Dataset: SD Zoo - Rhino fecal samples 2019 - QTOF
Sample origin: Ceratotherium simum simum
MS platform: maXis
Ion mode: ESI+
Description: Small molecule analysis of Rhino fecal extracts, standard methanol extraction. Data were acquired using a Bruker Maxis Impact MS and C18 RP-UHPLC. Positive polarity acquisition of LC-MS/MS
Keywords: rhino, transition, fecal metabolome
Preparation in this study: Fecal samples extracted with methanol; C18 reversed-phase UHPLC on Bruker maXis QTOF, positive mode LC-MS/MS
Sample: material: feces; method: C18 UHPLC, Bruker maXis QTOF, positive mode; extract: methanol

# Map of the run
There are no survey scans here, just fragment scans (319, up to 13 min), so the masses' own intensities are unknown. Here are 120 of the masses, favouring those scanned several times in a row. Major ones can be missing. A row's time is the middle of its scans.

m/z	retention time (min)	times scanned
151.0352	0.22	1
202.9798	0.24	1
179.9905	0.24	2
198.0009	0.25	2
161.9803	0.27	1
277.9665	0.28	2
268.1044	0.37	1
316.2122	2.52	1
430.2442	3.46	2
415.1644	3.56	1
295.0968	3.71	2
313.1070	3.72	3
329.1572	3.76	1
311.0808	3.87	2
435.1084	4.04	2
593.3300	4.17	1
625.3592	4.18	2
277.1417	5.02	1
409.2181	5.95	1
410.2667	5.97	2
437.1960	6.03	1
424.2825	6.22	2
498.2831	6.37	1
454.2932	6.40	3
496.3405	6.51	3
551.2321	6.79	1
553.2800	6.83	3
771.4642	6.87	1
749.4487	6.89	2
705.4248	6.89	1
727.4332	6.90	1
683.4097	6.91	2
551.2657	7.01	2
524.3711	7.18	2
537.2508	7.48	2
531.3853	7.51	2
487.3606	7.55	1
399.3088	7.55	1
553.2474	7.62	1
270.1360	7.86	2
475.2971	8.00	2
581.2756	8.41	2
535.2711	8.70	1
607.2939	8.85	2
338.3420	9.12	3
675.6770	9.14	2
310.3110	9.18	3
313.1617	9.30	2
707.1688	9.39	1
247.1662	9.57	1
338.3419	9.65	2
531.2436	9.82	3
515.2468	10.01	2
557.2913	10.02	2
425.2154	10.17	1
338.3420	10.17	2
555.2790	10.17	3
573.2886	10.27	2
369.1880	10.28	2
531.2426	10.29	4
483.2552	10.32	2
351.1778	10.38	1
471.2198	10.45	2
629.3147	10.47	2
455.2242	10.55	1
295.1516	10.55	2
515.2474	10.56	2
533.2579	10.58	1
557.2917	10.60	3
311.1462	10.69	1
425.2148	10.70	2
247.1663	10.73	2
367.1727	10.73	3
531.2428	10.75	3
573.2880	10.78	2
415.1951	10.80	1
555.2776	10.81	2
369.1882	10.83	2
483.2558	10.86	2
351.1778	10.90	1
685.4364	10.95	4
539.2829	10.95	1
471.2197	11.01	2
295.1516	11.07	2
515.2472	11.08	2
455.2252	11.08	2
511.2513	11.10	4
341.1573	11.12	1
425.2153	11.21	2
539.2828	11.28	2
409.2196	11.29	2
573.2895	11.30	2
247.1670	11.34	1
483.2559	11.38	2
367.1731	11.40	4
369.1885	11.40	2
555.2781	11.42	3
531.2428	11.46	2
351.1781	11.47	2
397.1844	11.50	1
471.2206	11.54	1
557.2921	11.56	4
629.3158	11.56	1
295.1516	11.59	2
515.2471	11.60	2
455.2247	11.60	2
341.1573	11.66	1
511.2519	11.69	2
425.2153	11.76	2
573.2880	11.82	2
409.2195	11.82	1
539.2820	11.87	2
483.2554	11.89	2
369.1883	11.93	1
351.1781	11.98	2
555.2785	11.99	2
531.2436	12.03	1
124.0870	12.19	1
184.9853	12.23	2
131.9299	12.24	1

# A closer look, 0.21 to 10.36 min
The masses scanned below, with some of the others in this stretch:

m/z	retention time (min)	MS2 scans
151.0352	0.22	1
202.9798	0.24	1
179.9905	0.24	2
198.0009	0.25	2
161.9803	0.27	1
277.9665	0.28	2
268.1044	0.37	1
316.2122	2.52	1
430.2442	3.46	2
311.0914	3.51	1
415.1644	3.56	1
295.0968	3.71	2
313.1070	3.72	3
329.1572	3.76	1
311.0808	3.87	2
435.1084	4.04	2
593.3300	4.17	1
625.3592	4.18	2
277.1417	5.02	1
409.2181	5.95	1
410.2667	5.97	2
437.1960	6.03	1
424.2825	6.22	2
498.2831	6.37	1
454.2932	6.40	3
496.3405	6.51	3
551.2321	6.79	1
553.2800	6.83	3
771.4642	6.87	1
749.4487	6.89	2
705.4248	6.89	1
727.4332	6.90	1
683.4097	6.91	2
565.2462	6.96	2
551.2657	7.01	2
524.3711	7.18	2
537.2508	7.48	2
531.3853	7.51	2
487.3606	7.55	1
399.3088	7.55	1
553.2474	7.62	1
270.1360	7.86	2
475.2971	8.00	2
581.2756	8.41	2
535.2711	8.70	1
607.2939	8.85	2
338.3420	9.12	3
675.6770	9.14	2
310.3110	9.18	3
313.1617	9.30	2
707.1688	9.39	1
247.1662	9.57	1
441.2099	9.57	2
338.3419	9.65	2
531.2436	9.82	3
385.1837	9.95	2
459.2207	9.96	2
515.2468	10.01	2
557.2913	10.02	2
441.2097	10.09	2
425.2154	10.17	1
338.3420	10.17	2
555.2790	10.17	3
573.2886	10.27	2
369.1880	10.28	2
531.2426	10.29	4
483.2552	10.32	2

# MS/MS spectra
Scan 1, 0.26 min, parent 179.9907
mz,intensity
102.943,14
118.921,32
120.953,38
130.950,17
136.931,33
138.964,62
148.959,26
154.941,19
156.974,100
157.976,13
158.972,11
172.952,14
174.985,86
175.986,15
Likely inorganic or metal-containing ion.

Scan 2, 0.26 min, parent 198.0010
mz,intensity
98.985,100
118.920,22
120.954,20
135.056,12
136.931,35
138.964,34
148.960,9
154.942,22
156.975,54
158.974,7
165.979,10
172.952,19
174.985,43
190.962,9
Likely inorganic or metal-containing ion.

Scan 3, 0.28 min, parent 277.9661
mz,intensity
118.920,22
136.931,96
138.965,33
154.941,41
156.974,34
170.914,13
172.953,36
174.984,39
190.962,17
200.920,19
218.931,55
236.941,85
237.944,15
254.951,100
Likely inorganic or metal-containing ion.

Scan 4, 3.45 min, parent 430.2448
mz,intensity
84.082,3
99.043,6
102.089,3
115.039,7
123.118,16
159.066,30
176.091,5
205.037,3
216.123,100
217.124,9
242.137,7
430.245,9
[M+H]+ of C21H35NO8, probably COC(=O)CCC(=O)OCCN1C(C)(C)CC(OC(=O)CCC(=O)OC)CC1(C)C. Class: Carboxylic acids and derivatives.
Ranked candidates for C21H35NO8 [M+H]+: COC(=O)CCC(=O)OCCN1C(C)(C)CC(OC(=O)CCC(=O)OC)CC1(C)C (0.78); something else (0.22)
Peak assignments: 430.245 precursor; 242.137 C12H20NO4+; 216.123 C10H18NO4+; 176.091 C7H14NO4+; 159.066 C7H11O4+ (*CCOC(=O)CCC(=O)OC); 123.118 C9H15+; 115.039 C5H7O3+ (*C(=O)CCC(=O)OC); 99.043 C5H7O2+

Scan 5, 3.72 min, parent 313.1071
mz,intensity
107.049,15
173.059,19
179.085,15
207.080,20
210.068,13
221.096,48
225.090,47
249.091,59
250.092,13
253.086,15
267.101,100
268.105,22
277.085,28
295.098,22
Likely formula C18H16O5 ([M+H]+, ion C18H17O5+).
Peak assignments: 295.098 C18H15O4+ loss of H2O; 277.085 C18H13O3+ loss of 2 H2O; 267.101 C17H15O3+ loss of CH2O2; 253.086 C16H13O3+ loss of C2H4O2; 249.091 C17H13O2+ loss of CH2O2 + H2O; 225.090 C15H13O2+ loss of C3H4O3; 221.096 C16H13O+ loss of C2H4O4; 207.080 C15H11O+; 179.085 C14H11+; 173.059 C11H9O2+; 107.049 C7H7O+

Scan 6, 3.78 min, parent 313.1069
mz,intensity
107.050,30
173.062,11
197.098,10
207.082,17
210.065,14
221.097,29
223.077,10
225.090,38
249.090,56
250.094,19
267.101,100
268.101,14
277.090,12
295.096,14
Likely formula C18H16O5 ([M+H]+, ion C18H17O5+).
Peak assignments: 295.096 C18H15O4+ loss of H2O; 267.101 C17H15O3+ loss of CH2O2; 249.090 C17H13O2+ loss of CH2O2 + H2O; 225.090 C15H13O2+ loss of C3H4O3; 221.097 C16H13O+ loss of C2H4O4; 207.082 C15H11O+; 107.050 C7H7O+

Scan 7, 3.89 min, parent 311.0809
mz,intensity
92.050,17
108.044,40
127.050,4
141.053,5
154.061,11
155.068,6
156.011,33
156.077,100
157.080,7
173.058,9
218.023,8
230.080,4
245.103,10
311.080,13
[M+H]+ of C12H14N4O4S, probably Sulfadimethoxine, COc1cc(NS(=O)(=O)c2ccc(N)cc2)nc(OC)n1. Class: Benzene and substituted derivatives.
Ranked candidates for C12H14N4O4S [M+H]+: Sulfadimethoxine, COc1cc(NS(=O)(=O)c2ccc(N)cc2)nc(OC)n1 (0.79); sulphamoprine, COc1cc(OC)nc(NS(=O)(=O)c2ccc(N)cc2)n1 (0.09); Sulfadoxine, COc1ncnc(NS(=O)(=O)c2ccc(N)cc2)c1OC (0.05); something else (0.07)
Peak assignments: 311.080 precursor; 245.103 C12H13N4O2+ loss of H2O2S; 218.023 C6H8N3O4S+ (*S(=O)(=O)Nc1cc(OC)nc(OC)n1); 156.077 C6H10N3O2+ (*Nc1cc(OC)nc(OC)n1); 156.011 C6H6NO2S+ (*S(=O)(=O)c1ccc(N)cc1); 154.061 C6H8N3O2+ (*Nc1cc(OC)nc(OC)n1); 108.044 C6H6NO+; 92.050 C6H6N+ (*c1ccc(N)cc1)

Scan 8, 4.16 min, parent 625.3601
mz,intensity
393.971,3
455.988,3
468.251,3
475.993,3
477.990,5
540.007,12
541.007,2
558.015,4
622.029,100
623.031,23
The ion is C34H49N4O7+. This scan alone may not settle the call. Some main peaks are unassigned, so the spectrum may be mixed.

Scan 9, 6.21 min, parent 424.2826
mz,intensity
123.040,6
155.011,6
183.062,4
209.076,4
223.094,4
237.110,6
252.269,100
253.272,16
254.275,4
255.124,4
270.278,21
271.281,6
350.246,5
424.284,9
Likely formula C20H42NO6P ([M+H]+, ion C20H43NO6P+). Class: Glycerophospholipids.
Peak assignments: 424.284 precursor; 350.246 C17H37NO4P+ loss of C3H6O2; 270.278 C17H36NO+; 252.269 C17H34N+; 155.011 C3H8O5P+

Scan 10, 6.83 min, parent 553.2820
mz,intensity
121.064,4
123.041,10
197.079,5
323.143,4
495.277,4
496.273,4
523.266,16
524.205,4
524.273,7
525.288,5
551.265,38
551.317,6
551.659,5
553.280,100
Tentative composition C30H42NaO8+. This scan alone may not settle the call.

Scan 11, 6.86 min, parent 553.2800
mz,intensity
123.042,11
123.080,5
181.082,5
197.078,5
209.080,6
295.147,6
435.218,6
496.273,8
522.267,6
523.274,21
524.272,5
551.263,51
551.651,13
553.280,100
Tentative composition C30H42NaO8+. This scan alone may not settle the call.

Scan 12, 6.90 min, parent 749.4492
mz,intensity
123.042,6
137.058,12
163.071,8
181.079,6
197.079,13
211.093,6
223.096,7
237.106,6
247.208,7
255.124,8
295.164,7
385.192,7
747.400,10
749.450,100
Tentative composition C34H69O17+. This scan alone may not settle the call.

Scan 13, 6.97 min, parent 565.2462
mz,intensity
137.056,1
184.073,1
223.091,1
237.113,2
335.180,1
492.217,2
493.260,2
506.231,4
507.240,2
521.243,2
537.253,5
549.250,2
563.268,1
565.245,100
Tentative composition C33H33N4O5+. This scan alone may not settle the call.
Peak assignments: 565.245 precursor; 537.253 C32H33N4O4+ loss of CO; 507.240 C31H31N4O3+ loss of C2H2O2; 493.260 C31H33N4O2+ loss of C2O3; 492.217 C32H30NO4+ loss of CH3N3O; 335.180 C26H23+

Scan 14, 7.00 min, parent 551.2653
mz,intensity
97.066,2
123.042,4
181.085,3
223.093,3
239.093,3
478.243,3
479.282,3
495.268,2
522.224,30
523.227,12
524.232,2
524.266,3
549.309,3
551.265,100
[M+H]+ of C33H34N4O4; best candidate, uncertain: C=Cc1c2[nH]c(c1C)C=C1NC(=C3c4[nH]c(c(C)c4C(=O)C3C(=O)OC)C=c3[nH]c(c(C=O)c3CC)=C2)C(C)C1C.
Ranked candidates for C33H34N4O4 [M+H]+: C=Cc1c2[nH]c(c1C)C=C1NC(=C3c4[nH]c(c(C)c4C(=O)C3C(=O)OC)C=c3[nH]c(c(C=O)c3CC)=C2)C(C)C1C (0.50); something else (0.50)
Peak assignments: 551.265 precursor; 495.268 C32H35N2O3+ loss of CN2O; 479.282 C31H35N4O+ loss of C2O3; 239.093 C13H11N4O+; 97.066 C6H9O+

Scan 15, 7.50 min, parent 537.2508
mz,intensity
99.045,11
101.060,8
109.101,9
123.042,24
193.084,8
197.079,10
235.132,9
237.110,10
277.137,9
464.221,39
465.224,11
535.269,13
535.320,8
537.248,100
Likely formula C32H32N4O4 ([M+H]+, ion C32H33N4O4+). This scan alone may not settle the call.
Ranked candidates for C32H32N4O4 [M+H]+: C=Cc1c(C)c2cc3nc(cc4[nH]c(cc5nc(cc1[nH]2)C(C)=C5CC)c(C)c4C(=O)O)C(CCC(=O)O)=C3C (0.08); CCC1=C(C)C2=CC3=NC(=CC4=NC(=CC5=NC(=CC1=N2)C(C)=C5)C(C)=C4CCC(=O)O)C(CCC(=O)O)=C3C (0.04); something else (0.88)
Peak assignments: 537.248 precursor; 464.221 C31H30NO3+ loss of CH3N3O; 109.101 C8H13+; 101.060 C5H9O2+

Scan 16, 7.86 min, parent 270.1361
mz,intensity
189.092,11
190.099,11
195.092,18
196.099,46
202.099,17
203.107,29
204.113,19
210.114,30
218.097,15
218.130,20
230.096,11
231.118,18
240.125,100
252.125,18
Losses from the precursor: H2O to 252.125, CH2O to 240.125, C2H4O2 to 210.114. Ranked ion formulas (unconfirmed): C12H21N3O2P+, score 0.08.

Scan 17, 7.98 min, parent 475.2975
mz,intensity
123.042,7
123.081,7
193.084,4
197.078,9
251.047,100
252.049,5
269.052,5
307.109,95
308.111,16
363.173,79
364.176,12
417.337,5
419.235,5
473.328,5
Likely formula C28H43O4P ([M+H]+, ion C28H44O4P+). Class: Organic phosphoric acids and derivatives.
Peak assignments: 419.235 C24H36O4P+ loss of C4H8; 363.173 C20H28O4P+; 307.109 C16H20O4P+; 251.047 C12H12O4P+; 123.081 C8H11O+

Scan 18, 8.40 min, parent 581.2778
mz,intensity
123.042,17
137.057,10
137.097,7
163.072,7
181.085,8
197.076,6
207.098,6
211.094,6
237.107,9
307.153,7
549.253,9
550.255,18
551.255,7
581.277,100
Losses from the precursor: CH4O to 549.253. Low-mass fragments fit 137.097 C9H13O+.

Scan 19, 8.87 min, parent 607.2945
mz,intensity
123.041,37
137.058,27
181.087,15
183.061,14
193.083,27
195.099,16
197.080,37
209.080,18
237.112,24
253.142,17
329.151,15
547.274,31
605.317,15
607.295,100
Tentative composition C36H39N4O5+. This scan alone may not settle the call.
Peak assignments: 607.295 precursor; 547.274 C34H35N4O3+ loss of C2H4O2; 329.151 C18H21N2O4+

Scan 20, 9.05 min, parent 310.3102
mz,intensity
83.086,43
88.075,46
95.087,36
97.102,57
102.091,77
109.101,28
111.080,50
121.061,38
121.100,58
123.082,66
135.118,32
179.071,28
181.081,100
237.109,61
Tentative composition C20H40NO+.

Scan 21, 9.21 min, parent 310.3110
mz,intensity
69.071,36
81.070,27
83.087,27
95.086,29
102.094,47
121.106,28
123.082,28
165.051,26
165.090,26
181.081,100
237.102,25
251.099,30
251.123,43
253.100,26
Tentative composition C20H40NO+. This scan alone may not settle the call. Some main peaks are unassigned, so the spectrum may be mixed.

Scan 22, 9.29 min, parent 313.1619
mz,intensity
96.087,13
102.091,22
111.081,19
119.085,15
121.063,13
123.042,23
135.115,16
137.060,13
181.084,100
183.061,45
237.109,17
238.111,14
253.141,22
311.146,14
Likely formula C14H26O6 ([M+Na]+, ion C14H26NaO6+).
Peak assignments: 253.141 C12H22NaO4+ loss of C2H4O2; 119.085 C9H11+; 111.081 C7H11O+

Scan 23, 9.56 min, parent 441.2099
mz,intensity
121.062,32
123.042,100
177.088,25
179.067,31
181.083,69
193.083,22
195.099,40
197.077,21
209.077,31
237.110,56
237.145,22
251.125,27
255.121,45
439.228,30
Likely formula C20H34O9 ([M+Na]+, ion C20H34NaO9+). This scan alone may not settle the call.
Peak assignments: 251.125 C12H20NaO4+; 237.145 C12H22NaO3+

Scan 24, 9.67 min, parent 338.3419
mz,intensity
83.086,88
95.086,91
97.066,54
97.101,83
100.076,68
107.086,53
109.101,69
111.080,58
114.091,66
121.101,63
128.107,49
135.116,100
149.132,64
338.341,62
Likely formula C22H43NO ([M+H]+, ion C22H44NO+). Class: Fatty Acyls.
Peak assignments: 338.341 precursor; 149.132 C11H17+; 135.116 C10H15+; 128.107 C7H14NO+; 121.101 C9H13+; 114.091 C6H12NO+; 111.080 C7H11O+; 109.101 C8H13+; 107.086 C8H11+; 100.076 C5H10NO+; 97.101 C7H13+; 97.066 C6H9O+; 95.086 C7H11+; 83.086 C6H11+

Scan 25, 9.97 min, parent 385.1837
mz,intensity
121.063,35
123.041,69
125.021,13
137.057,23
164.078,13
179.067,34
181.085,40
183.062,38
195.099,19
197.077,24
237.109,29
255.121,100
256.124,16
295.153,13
Tentative composition C17H30NaO8+.
Peak assignments: 125.021 C4H6NaO3+

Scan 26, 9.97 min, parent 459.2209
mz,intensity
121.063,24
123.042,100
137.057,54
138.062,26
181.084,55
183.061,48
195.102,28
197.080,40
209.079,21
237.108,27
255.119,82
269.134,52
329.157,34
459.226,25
Tentative composition C20H36NaO10+. Another ion of the same compound would help confirm this.
Peak assignments: 459.226 precursor; 269.134 C12H22NaO5+

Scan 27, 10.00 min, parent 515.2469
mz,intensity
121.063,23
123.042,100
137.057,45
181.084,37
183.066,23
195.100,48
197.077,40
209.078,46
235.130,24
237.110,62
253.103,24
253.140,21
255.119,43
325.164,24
Tentative composition C23H40NaO11+. This scan alone may not settle the call.
Peak assignments: 253.140 C12H22NaO4+

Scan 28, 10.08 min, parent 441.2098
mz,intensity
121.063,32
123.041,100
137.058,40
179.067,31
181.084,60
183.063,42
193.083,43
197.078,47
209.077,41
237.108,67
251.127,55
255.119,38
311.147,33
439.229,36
Likely formula C20H34O9 ([M+Na]+, ion C20H34NaO9+). This scan alone may not settle the call.

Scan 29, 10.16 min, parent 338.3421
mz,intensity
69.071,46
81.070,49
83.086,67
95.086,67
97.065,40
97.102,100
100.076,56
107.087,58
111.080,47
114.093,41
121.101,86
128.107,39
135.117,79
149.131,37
Likely formula C22H43NO ([M+H]+, ion C22H44NO+). Class: Fatty Acyls.
Peak assignments: 149.131 C11H17+; 135.117 C10H15+; 128.107 C7H14NO+; 121.101 C9H13+; 114.093 C6H12NO+; 111.080 C7H11O+; 107.087 C8H11+; 100.076 C5H10NO+; 97.102 C7H13+; 97.065 C6H9O+; 95.086 C7H11+; 83.086 C6H11+; 81.070 C6H9+; 69.071 C5H9+

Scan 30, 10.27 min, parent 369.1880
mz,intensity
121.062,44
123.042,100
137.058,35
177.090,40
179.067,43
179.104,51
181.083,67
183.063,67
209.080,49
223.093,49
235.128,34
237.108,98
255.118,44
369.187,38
Tentative composition C17H30NaO7+. Another ion of the same compound would help confirm this.
Peak assignments: 369.187 precursor; 179.104 C9H16NaO2+

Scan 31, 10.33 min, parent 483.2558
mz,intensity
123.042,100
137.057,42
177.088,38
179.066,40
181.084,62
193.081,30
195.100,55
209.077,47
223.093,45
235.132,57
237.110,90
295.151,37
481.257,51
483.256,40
Tentative composition C23H40NaO9+. This scan alone may not settle the call.

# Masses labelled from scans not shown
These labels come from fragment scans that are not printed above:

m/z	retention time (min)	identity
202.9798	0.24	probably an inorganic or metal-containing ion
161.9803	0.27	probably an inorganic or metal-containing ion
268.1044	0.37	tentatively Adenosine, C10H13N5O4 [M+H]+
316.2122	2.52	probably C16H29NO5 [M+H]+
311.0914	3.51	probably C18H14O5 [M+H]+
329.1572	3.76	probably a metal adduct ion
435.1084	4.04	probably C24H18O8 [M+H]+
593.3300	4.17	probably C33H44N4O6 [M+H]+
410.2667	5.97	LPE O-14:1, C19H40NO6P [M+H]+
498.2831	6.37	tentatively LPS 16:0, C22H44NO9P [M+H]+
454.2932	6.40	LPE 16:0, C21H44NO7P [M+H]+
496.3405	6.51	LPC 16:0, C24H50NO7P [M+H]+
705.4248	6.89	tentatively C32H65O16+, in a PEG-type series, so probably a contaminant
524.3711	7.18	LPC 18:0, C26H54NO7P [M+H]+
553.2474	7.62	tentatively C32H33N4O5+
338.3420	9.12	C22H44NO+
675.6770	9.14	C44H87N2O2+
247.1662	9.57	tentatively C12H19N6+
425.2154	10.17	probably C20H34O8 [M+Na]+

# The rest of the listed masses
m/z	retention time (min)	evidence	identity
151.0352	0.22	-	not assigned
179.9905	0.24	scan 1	probably an inorganic or metal-containing ion
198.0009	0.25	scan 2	probably an inorganic or metal-containing ion
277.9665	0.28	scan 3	probably an inorganic or metal-containing ion
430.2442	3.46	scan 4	likely COC(=O)CCC(=O)OCCN1C(C)(C)CC(OC(=O)CCC(=O)OC)CC1(C)C, C21H35NO8 [M+H]+, usually a lab contaminant
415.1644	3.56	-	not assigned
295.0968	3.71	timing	probably [M+H-H2O]+ of the molecule that gives 313.1070 (C18H16O5)
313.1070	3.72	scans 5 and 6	probably C18H16O5 [M+H]+
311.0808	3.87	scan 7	likely Sulfadimethoxine, C12H14N4O4S [M+H]+, often an added standard
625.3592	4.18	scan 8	probably C34H49N4O7+ (the spectrum may be mixed)
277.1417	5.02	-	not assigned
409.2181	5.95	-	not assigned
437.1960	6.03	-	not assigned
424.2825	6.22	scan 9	probably C20H42NO6P [M+H]+
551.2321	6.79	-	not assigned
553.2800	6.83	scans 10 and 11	tentatively C30H42NaO8+
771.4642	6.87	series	likely an ethoxylated polymer, one of a series with steps of C2H4O
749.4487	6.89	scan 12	tentatively C34H69O17+, in a PEG-type series, so probably a contaminant
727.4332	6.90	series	likely an ethoxylated polymer, one of a series with steps of C2H4O
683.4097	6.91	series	likely an ethoxylated polymer, one of a series with steps of C2H4O
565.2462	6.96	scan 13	tentatively C33H33N4O5+
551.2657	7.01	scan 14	tentatively C=Cc1c2[nH]c(c1C)C=C1NC(=C3c4[nH]c(c(C)c4C(=O)C3C(=O)OC)C=c3[nH]c(c(C=O)c3CC)=C2)C(C)C1C, C33H34N4O4 [M+H]+
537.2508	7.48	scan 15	probably C32H32N4O4 [M+H]+
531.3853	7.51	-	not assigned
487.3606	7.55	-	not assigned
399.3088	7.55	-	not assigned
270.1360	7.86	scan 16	not assigned
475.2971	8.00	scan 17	probably C28H43O4P [M+H]+
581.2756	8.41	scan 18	not assigned
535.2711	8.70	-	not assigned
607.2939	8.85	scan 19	tentatively C36H39N4O5+
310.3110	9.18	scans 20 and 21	tentatively C20H40NO+
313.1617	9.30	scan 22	probably C14H26O6 [M+Na]+
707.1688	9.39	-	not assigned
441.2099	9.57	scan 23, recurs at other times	probably C20H34O9 [M+Na]+ (perhaps background, or a peak's tail)
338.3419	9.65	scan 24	probably C22H43NO [M+H]+
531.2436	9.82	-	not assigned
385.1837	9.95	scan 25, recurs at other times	tentatively C17H30NaO8+ (perhaps background, or a peak's tail)
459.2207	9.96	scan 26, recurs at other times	tentatively C20H36NaO10+ (perhaps background, or a peak's tail)
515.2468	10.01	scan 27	tentatively C23H40NaO11+
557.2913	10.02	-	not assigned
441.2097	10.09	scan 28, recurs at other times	probably C20H34O9 [M+Na]+ (perhaps background, or a peak's tail)
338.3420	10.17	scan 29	probably C22H43NO [M+H]+
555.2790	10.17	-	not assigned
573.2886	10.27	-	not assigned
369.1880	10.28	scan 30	tentatively C17H30NaO7+
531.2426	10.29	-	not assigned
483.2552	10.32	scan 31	tentatively C23H40NaO9+

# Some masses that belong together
- At 3.72 min, 2 masses probably come from one molecule, C18H16O5: 313.1070 [M+H]+ and 295.0968 [M+H-H2O]+.